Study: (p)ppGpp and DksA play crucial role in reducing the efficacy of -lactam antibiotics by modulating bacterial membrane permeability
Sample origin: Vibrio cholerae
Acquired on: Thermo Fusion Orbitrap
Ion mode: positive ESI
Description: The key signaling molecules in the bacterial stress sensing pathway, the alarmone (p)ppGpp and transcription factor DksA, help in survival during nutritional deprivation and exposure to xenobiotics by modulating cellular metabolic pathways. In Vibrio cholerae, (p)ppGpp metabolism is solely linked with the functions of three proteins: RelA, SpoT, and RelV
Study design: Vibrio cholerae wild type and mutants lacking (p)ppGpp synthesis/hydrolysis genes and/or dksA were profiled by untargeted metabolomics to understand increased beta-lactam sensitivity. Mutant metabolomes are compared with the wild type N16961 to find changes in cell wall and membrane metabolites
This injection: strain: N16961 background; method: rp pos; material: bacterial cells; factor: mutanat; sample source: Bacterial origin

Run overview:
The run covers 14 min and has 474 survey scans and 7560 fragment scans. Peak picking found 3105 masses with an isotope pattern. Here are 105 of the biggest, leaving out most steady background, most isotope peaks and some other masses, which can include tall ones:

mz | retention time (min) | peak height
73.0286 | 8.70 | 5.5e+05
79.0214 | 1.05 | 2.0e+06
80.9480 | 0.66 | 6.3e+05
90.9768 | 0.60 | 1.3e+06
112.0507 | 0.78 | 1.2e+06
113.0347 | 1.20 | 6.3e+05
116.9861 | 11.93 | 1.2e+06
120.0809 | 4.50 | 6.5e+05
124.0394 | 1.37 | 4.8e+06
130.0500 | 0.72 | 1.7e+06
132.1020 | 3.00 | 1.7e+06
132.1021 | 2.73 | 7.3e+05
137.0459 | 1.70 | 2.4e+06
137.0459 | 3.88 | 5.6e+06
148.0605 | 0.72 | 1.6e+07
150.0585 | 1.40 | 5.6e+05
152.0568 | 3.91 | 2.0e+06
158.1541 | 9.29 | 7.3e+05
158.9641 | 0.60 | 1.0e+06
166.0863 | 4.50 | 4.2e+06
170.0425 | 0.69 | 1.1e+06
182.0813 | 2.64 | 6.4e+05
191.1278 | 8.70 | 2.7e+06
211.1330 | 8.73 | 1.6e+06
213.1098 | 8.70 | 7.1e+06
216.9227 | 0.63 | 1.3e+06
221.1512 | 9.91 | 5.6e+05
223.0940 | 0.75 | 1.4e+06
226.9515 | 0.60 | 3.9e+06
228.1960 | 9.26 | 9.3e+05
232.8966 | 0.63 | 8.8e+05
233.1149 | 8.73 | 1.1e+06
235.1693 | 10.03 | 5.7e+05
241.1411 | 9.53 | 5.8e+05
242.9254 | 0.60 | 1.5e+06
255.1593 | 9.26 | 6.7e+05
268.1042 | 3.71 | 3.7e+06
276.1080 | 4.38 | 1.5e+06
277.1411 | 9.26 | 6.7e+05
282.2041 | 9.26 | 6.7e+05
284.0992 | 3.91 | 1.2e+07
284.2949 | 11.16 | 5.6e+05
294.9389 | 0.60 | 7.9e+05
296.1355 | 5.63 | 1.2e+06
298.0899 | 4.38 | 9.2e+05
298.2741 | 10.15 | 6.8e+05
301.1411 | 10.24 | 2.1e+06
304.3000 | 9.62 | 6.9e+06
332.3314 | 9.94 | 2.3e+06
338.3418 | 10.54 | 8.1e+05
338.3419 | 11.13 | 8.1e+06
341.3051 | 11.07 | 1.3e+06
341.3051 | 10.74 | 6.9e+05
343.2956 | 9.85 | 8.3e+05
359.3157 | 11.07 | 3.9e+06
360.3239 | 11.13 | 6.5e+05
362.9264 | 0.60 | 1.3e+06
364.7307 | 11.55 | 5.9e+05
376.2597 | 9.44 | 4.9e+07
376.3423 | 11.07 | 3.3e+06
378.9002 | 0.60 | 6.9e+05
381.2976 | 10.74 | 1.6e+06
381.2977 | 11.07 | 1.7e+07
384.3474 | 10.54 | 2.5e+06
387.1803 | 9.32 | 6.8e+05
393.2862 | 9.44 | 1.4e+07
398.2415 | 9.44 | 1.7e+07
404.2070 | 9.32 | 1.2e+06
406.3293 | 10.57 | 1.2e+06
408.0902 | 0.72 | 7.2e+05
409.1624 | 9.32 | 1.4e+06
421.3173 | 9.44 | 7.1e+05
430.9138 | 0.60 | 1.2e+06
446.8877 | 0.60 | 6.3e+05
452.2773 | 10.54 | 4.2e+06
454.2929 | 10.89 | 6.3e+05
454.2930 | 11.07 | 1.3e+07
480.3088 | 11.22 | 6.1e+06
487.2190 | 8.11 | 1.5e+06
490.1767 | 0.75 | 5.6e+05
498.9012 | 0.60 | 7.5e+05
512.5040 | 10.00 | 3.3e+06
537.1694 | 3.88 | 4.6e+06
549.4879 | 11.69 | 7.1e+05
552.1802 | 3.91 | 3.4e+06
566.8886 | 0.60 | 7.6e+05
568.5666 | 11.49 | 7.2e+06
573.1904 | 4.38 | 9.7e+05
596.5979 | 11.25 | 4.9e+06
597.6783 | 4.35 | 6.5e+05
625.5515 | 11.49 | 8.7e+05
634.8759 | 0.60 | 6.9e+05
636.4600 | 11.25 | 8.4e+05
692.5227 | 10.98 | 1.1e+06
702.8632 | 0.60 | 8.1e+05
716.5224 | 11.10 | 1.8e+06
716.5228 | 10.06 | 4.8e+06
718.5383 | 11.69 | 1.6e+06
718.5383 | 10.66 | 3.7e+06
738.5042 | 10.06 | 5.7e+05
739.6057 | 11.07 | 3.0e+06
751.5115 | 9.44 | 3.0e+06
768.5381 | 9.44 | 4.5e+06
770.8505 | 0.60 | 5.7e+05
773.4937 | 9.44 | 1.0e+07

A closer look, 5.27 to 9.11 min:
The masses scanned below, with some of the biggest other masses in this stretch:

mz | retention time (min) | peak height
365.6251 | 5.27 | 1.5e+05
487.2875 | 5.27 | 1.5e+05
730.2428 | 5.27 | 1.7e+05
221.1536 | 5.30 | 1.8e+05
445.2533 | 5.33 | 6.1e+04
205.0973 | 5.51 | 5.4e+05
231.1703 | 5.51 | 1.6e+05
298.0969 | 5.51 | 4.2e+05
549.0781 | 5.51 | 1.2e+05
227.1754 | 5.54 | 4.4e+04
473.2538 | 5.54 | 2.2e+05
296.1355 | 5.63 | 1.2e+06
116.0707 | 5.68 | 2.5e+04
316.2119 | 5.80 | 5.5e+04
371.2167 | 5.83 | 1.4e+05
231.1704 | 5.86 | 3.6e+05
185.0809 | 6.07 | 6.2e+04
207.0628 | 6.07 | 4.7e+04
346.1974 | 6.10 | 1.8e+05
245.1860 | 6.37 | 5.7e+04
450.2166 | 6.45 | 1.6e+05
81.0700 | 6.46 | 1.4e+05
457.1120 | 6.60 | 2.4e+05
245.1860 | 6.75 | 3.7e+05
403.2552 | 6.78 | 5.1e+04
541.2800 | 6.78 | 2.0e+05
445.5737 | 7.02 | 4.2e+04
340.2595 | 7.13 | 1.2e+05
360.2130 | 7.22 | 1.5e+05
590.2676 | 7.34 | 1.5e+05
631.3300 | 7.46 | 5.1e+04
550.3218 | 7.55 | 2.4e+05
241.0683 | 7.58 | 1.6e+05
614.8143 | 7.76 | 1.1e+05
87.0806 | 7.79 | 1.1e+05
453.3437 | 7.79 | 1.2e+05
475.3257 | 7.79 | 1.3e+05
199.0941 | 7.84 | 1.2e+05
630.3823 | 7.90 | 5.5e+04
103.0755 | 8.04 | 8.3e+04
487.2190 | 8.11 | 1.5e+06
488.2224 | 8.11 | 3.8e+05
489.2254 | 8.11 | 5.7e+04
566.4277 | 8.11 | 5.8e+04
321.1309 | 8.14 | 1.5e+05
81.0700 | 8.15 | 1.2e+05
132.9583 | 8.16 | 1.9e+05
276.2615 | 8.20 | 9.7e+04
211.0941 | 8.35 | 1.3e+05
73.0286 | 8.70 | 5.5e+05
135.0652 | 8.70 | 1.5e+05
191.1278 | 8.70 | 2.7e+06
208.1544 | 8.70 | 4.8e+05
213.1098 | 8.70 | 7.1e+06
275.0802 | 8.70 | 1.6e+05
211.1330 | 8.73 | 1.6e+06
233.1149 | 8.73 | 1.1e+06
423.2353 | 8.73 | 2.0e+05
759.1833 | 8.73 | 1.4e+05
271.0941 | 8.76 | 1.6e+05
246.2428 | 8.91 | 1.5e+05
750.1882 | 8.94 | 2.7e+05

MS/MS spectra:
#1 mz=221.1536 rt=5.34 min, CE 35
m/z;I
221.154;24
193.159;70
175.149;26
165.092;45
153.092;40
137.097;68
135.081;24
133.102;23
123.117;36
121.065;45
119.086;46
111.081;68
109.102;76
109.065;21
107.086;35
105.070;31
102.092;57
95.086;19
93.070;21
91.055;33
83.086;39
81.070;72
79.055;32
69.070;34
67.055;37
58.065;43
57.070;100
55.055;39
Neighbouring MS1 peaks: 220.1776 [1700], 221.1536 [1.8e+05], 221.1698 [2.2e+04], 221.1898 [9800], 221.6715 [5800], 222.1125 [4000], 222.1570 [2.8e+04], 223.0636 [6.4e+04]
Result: The ion at 111.081 would be the monomer if this is a proton-bound dimer. Mass differences fit CO to 193.159, CH2O2 to 175.149, C4H8 to 165.092, C5H8 to 153.092. Fragments with one fitting formula: 137.097 C9H13O+, 111.081 C7H11O+, 109.102 C8H13+, 81.070 C6H9+, 57.070 C4H9+. No confident formula. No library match.

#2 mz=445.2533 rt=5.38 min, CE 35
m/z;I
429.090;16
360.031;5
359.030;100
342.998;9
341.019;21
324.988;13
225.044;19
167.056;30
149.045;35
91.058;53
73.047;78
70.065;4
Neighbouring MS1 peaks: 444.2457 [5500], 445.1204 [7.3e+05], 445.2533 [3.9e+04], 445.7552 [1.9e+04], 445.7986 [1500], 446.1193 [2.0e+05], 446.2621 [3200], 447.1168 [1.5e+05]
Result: Likely siloxane background ion. (p = 0.95) The spectrum may be mixed.

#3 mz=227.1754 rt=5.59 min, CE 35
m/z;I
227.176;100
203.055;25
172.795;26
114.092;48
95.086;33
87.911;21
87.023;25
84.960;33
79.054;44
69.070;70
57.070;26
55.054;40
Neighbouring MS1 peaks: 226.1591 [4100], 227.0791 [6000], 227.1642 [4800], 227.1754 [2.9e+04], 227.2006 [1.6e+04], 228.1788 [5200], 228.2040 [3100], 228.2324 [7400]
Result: Tentative composition C12H23N2O2+. (p = 0.86)

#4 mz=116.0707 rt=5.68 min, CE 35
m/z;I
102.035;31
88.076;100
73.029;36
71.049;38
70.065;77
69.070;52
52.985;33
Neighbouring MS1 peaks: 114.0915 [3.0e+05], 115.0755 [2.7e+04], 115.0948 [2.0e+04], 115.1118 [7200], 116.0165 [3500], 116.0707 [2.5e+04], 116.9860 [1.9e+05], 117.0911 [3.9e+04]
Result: Assigned product ions: 88.076 C4H10NO+, 73.029 C3H5O2+, 71.049 C4H7O+, 70.065 C4H8N+. Composition C5H10NO2+; not identified further. (p = 0.99)

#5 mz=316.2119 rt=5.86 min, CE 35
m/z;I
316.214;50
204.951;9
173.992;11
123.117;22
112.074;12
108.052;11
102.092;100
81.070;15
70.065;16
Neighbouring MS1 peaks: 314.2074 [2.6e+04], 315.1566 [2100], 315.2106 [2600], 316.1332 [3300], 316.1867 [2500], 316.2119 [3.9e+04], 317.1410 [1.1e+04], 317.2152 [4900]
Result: C16H30NO5+; most likely C16H29NO5 as [M+H]+. No structure assigned. (p = 0.93). Class: Fatty Acyls.
Possible structures for C16H29NO5 [M+H]+ (probability):
- COC(=O)CCC(=O)OCCN1C(C)(C)CC(O)CC1(C)C 0.10
- CC1(C)CC(OC(=O)CCCC(=O)O)CC(C)(C)N1CCO (in silico) 0.04
- COC(=O)CCC(=O)OC1CC(C)(C)N(CCO)C(C)(C)C1 (in silico) 0.04
- something else 0.82

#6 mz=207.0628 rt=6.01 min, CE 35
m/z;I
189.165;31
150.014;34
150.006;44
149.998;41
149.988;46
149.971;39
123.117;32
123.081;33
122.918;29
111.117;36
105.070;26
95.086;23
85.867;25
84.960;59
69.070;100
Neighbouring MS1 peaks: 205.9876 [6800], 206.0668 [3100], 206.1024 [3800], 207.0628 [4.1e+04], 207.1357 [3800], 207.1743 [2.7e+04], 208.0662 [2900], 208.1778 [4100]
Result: Composition C9H12NaO4+; not identified further. This ion alone may not settle the call. Some main peaks are unassigned, so the spectrum may be mixed.

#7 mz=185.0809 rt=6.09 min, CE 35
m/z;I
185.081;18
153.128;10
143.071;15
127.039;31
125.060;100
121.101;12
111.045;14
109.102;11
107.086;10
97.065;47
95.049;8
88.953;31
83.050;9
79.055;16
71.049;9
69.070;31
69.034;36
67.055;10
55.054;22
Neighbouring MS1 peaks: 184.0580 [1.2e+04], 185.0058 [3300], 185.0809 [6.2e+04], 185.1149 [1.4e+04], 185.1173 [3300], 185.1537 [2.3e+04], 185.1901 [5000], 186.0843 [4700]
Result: Assigned product ions: 127.039 C6H7O3+, 125.060 C7H9O2+, 97.065 C6H9O+, 69.070 C5H9+, 69.034 C4H5O+, 55.054 C4H7+. Composition C9H13O4+; not identified further. (p = 1.00)

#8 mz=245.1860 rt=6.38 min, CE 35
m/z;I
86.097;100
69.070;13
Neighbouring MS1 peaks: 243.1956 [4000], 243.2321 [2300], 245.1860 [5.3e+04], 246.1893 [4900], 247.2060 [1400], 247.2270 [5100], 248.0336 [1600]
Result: C12H25N2O3+; most likely C12H24N2O3 as [M+H]+. No structure assigned. (p = 0.77).
Possible structures for C12H24N2O3 [M+H]+ (probability):
- Leucylleucine, CC(C)CC(N)C(=O)NC(CC(C)C)C(=O)O 0.32
- H-Leu-Ile-OH, CCC(C)C(NC(=O)C(N)CC(C)C)C(=O)O 0.11
- H-Ile-Leu-OH, CCC(C)C(N)C(=O)NC(CC(C)C)C(=O)O 0.04
- something else 0.53

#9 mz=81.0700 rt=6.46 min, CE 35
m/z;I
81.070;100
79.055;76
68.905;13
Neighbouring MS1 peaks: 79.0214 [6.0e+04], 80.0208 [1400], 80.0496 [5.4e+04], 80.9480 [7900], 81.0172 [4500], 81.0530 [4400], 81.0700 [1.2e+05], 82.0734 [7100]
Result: Composition C6H9+; not identified further. A better scan would help confirm this.

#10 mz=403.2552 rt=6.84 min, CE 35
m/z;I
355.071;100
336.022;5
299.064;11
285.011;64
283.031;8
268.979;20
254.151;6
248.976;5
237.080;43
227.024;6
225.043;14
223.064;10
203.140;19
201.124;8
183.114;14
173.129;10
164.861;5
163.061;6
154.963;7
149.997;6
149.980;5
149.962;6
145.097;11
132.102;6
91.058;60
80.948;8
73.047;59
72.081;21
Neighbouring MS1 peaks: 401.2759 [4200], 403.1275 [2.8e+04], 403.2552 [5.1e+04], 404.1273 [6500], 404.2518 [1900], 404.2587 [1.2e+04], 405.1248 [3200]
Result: Likely siloxane background ion. (p = 0.95)

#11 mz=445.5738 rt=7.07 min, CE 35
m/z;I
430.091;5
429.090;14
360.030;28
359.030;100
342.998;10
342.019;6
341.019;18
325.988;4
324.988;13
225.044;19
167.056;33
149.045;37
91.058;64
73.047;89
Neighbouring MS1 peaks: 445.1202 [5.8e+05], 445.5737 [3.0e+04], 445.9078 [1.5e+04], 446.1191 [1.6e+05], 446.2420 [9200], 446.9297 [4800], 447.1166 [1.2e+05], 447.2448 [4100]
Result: Likely multiply charged ion. This ion alone may not settle the call. (p = 0.90) The spectrum may be mixed.

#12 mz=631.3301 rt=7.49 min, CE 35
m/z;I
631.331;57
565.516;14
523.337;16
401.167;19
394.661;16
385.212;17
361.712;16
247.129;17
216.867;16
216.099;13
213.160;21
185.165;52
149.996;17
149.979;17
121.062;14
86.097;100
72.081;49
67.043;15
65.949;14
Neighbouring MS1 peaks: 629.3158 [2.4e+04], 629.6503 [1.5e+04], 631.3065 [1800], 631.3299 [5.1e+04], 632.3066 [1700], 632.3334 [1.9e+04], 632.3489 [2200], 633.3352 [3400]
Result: C27H47N6O11+; most likely C27H46N6O11 as [M+H]+. No structure assigned. (p = 0.93) Class: Carboxylic acids and derivatives. A better scan would help confirm this.

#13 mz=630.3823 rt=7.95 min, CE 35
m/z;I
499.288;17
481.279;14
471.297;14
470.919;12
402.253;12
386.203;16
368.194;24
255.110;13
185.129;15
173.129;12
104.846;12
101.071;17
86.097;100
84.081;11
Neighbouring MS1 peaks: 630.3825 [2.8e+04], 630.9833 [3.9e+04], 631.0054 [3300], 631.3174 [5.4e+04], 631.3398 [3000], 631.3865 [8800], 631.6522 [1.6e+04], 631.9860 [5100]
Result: Fragments with one fitting formula: 101.071 C4H9N2O+, 86.097 C5H12N+, 84.081 C5H10N+. Possible markers: 86.097 (leucine or isoleucine immonium). No confident formula. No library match. The spectrum may be mixed.

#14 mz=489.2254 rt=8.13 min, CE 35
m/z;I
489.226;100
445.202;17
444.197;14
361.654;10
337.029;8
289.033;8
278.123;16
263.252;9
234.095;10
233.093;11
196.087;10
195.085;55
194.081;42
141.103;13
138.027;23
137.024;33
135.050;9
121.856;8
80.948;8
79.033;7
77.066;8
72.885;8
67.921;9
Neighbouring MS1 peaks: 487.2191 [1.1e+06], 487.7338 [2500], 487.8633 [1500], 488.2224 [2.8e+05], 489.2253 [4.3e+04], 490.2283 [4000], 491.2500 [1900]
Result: Tentative composition C24H31N4O7+. The selected precursor is its M+2 isotope peak. (p = 0.71)

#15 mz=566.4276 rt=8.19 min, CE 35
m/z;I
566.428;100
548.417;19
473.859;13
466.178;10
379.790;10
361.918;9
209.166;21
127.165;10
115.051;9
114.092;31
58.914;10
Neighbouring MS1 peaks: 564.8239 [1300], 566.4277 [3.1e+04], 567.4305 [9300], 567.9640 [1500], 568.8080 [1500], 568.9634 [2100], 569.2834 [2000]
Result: Tentatively O=C1CCCCCNC(=O)CCCCCNC(=O)CCCCCNC(=O)CCCCCNC(=O)CCCCCN1 (C30H55N5O5, [M+H]+). A better scan would help confirm this. (p = 0.53).
Possible structures for C30H55N5O5 [M+H]+ (probability):
- O=C1CCCCCNC(=O)CCCCCNC(=O)CCCCCNC(=O)CCCCCNC(=O)CCCCCN1 0.53
- something else 0.47

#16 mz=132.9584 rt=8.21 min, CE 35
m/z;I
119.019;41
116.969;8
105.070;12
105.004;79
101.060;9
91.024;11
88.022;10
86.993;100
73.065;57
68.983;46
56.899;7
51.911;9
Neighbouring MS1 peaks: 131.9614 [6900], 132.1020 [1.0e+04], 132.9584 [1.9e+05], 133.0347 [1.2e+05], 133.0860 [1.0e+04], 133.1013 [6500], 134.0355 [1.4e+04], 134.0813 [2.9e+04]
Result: No confident formula. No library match.

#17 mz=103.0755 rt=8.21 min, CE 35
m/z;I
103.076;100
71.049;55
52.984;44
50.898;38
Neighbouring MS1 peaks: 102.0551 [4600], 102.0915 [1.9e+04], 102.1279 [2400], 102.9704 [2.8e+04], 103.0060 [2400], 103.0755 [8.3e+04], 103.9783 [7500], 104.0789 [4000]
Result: Mass differences fit CH4O to 71.049. C5H11O2+; most likely C5H10O2 as [M+H]+. No structure assigned.

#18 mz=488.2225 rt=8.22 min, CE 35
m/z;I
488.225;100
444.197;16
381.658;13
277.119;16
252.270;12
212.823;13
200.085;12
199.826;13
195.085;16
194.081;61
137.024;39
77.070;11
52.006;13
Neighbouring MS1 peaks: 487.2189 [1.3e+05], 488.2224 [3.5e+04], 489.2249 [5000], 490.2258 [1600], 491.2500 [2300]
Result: C24H31N4O7+; most likely C24H30N4O7 as [M+H]+. No structure assigned. (p = 0.90) Class: Benzene and substituted derivatives. The selected precursor is its M+1 isotope peak.

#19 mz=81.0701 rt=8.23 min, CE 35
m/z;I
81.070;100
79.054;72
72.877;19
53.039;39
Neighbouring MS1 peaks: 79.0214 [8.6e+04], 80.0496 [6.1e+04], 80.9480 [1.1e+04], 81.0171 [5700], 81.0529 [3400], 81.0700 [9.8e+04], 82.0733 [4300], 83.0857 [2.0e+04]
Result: Mass differences fit C2H4 to 53.039. Tentative composition C6H9+. Possibly formed in the source.

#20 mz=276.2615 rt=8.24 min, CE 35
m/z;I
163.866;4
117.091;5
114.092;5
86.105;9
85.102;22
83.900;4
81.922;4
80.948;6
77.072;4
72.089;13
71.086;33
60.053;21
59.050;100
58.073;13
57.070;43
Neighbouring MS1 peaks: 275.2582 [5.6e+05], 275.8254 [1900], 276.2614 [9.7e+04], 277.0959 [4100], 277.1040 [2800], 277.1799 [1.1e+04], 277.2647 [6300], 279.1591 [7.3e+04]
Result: C16H35O3+; most likely C16H34O3 as [M+H]+. No structure assigned. The selected precursor is its M+1 isotope peak. (p = 0.92)

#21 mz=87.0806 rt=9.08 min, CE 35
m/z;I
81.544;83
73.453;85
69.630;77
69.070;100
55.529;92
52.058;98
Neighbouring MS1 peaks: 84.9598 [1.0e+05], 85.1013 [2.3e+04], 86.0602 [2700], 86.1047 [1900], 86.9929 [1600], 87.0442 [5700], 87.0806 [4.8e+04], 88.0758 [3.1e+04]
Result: Mass differences fit H2O to 69.070. Composition C5H11O+; not identified further. A better scan would help confirm this. Some main peaks are unassigned, so the spectrum may be mixed.

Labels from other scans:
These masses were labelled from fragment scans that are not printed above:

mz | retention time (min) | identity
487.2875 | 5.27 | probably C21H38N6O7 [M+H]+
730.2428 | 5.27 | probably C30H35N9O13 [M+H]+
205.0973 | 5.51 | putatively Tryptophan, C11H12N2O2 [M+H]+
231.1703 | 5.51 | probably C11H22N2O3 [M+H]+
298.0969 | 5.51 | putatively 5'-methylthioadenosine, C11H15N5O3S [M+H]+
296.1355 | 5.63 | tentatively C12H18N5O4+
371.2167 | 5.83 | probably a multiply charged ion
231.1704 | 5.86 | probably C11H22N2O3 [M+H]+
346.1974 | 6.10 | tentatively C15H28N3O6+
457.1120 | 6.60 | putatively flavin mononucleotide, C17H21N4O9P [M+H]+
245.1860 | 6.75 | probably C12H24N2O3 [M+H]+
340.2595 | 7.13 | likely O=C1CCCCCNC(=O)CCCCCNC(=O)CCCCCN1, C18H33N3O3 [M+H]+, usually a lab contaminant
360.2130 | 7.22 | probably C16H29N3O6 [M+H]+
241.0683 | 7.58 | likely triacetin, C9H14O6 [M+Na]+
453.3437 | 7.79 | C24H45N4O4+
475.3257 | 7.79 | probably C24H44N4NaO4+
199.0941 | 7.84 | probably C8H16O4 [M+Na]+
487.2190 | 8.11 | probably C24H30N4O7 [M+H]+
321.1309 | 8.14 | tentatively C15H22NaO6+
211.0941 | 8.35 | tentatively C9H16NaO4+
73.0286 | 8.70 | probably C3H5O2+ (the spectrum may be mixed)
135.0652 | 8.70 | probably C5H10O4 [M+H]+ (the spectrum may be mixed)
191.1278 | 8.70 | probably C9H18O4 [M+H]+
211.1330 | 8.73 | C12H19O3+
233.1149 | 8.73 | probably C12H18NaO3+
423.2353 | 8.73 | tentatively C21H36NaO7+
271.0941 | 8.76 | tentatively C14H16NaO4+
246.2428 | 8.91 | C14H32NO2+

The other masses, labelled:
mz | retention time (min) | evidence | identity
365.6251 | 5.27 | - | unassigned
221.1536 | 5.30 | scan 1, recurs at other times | unassigned (perhaps background, or a peak's tail)
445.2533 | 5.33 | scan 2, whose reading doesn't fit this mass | unassigned
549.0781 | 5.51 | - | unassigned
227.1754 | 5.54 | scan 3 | tentatively C12H23N2O2+
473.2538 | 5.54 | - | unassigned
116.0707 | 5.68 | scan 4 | C5H10NO2+
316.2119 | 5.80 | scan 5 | probably C16H29NO5 [M+H]+
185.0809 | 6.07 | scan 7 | C9H13O4+
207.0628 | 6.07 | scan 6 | probably C9H12NaO4+ (the spectrum may be mixed)
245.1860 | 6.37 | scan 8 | probably C12H24N2O3 [M+H]+
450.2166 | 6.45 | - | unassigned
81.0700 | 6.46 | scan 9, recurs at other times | probably C6H9+ (perhaps background, or a peak's tail)
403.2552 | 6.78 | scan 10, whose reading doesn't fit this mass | unassigned
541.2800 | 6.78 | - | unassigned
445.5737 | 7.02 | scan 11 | probably a multiply charged ion
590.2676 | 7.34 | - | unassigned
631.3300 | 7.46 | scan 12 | probably C27H46N6O11 [M+H]+
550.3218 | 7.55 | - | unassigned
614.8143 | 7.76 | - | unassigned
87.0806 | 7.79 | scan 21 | probably C5H11O+ (the spectrum may be mixed)
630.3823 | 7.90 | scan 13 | unassigned
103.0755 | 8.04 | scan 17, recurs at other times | probably C5H10O2 [M+H]+ (perhaps background, or a peak's tail)
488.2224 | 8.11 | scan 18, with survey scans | probably an isotope peak of 487.2190
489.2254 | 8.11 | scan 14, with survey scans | probably an isotope peak of 487.2190
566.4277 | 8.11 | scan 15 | tentatively O=C1CCCCCNC(=O)CCCCCNC(=O)CCCCCNC(=O)CCCCCNC(=O)CCCCCN1, C30H55N5O5 [M+H]+, usually a lab contaminant
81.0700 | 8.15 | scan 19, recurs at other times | tentatively C6H9+ (perhaps background, or a peak's tail)
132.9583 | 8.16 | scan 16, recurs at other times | unassigned (perhaps background, or a peak's tail)
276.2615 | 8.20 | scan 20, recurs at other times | perhaps an isotope peak of C16H35O3+ (perhaps background, or a peak's tail)
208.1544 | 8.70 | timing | probably [M+NH4]+ of the molecule that gives 191.1278 (C9H18O4)
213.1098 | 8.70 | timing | probably [M+Na]+ of the molecule that gives 191.1278 (C9H18O4)
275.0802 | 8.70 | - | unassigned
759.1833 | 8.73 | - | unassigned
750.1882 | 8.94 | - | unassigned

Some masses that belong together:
- At 8.70 min, 3 masses probably come from one molecule, C9H18O4: 191.1278 [M+H]+, 213.1098 [M+Na]+ and 208.1544 [M+NH4]+.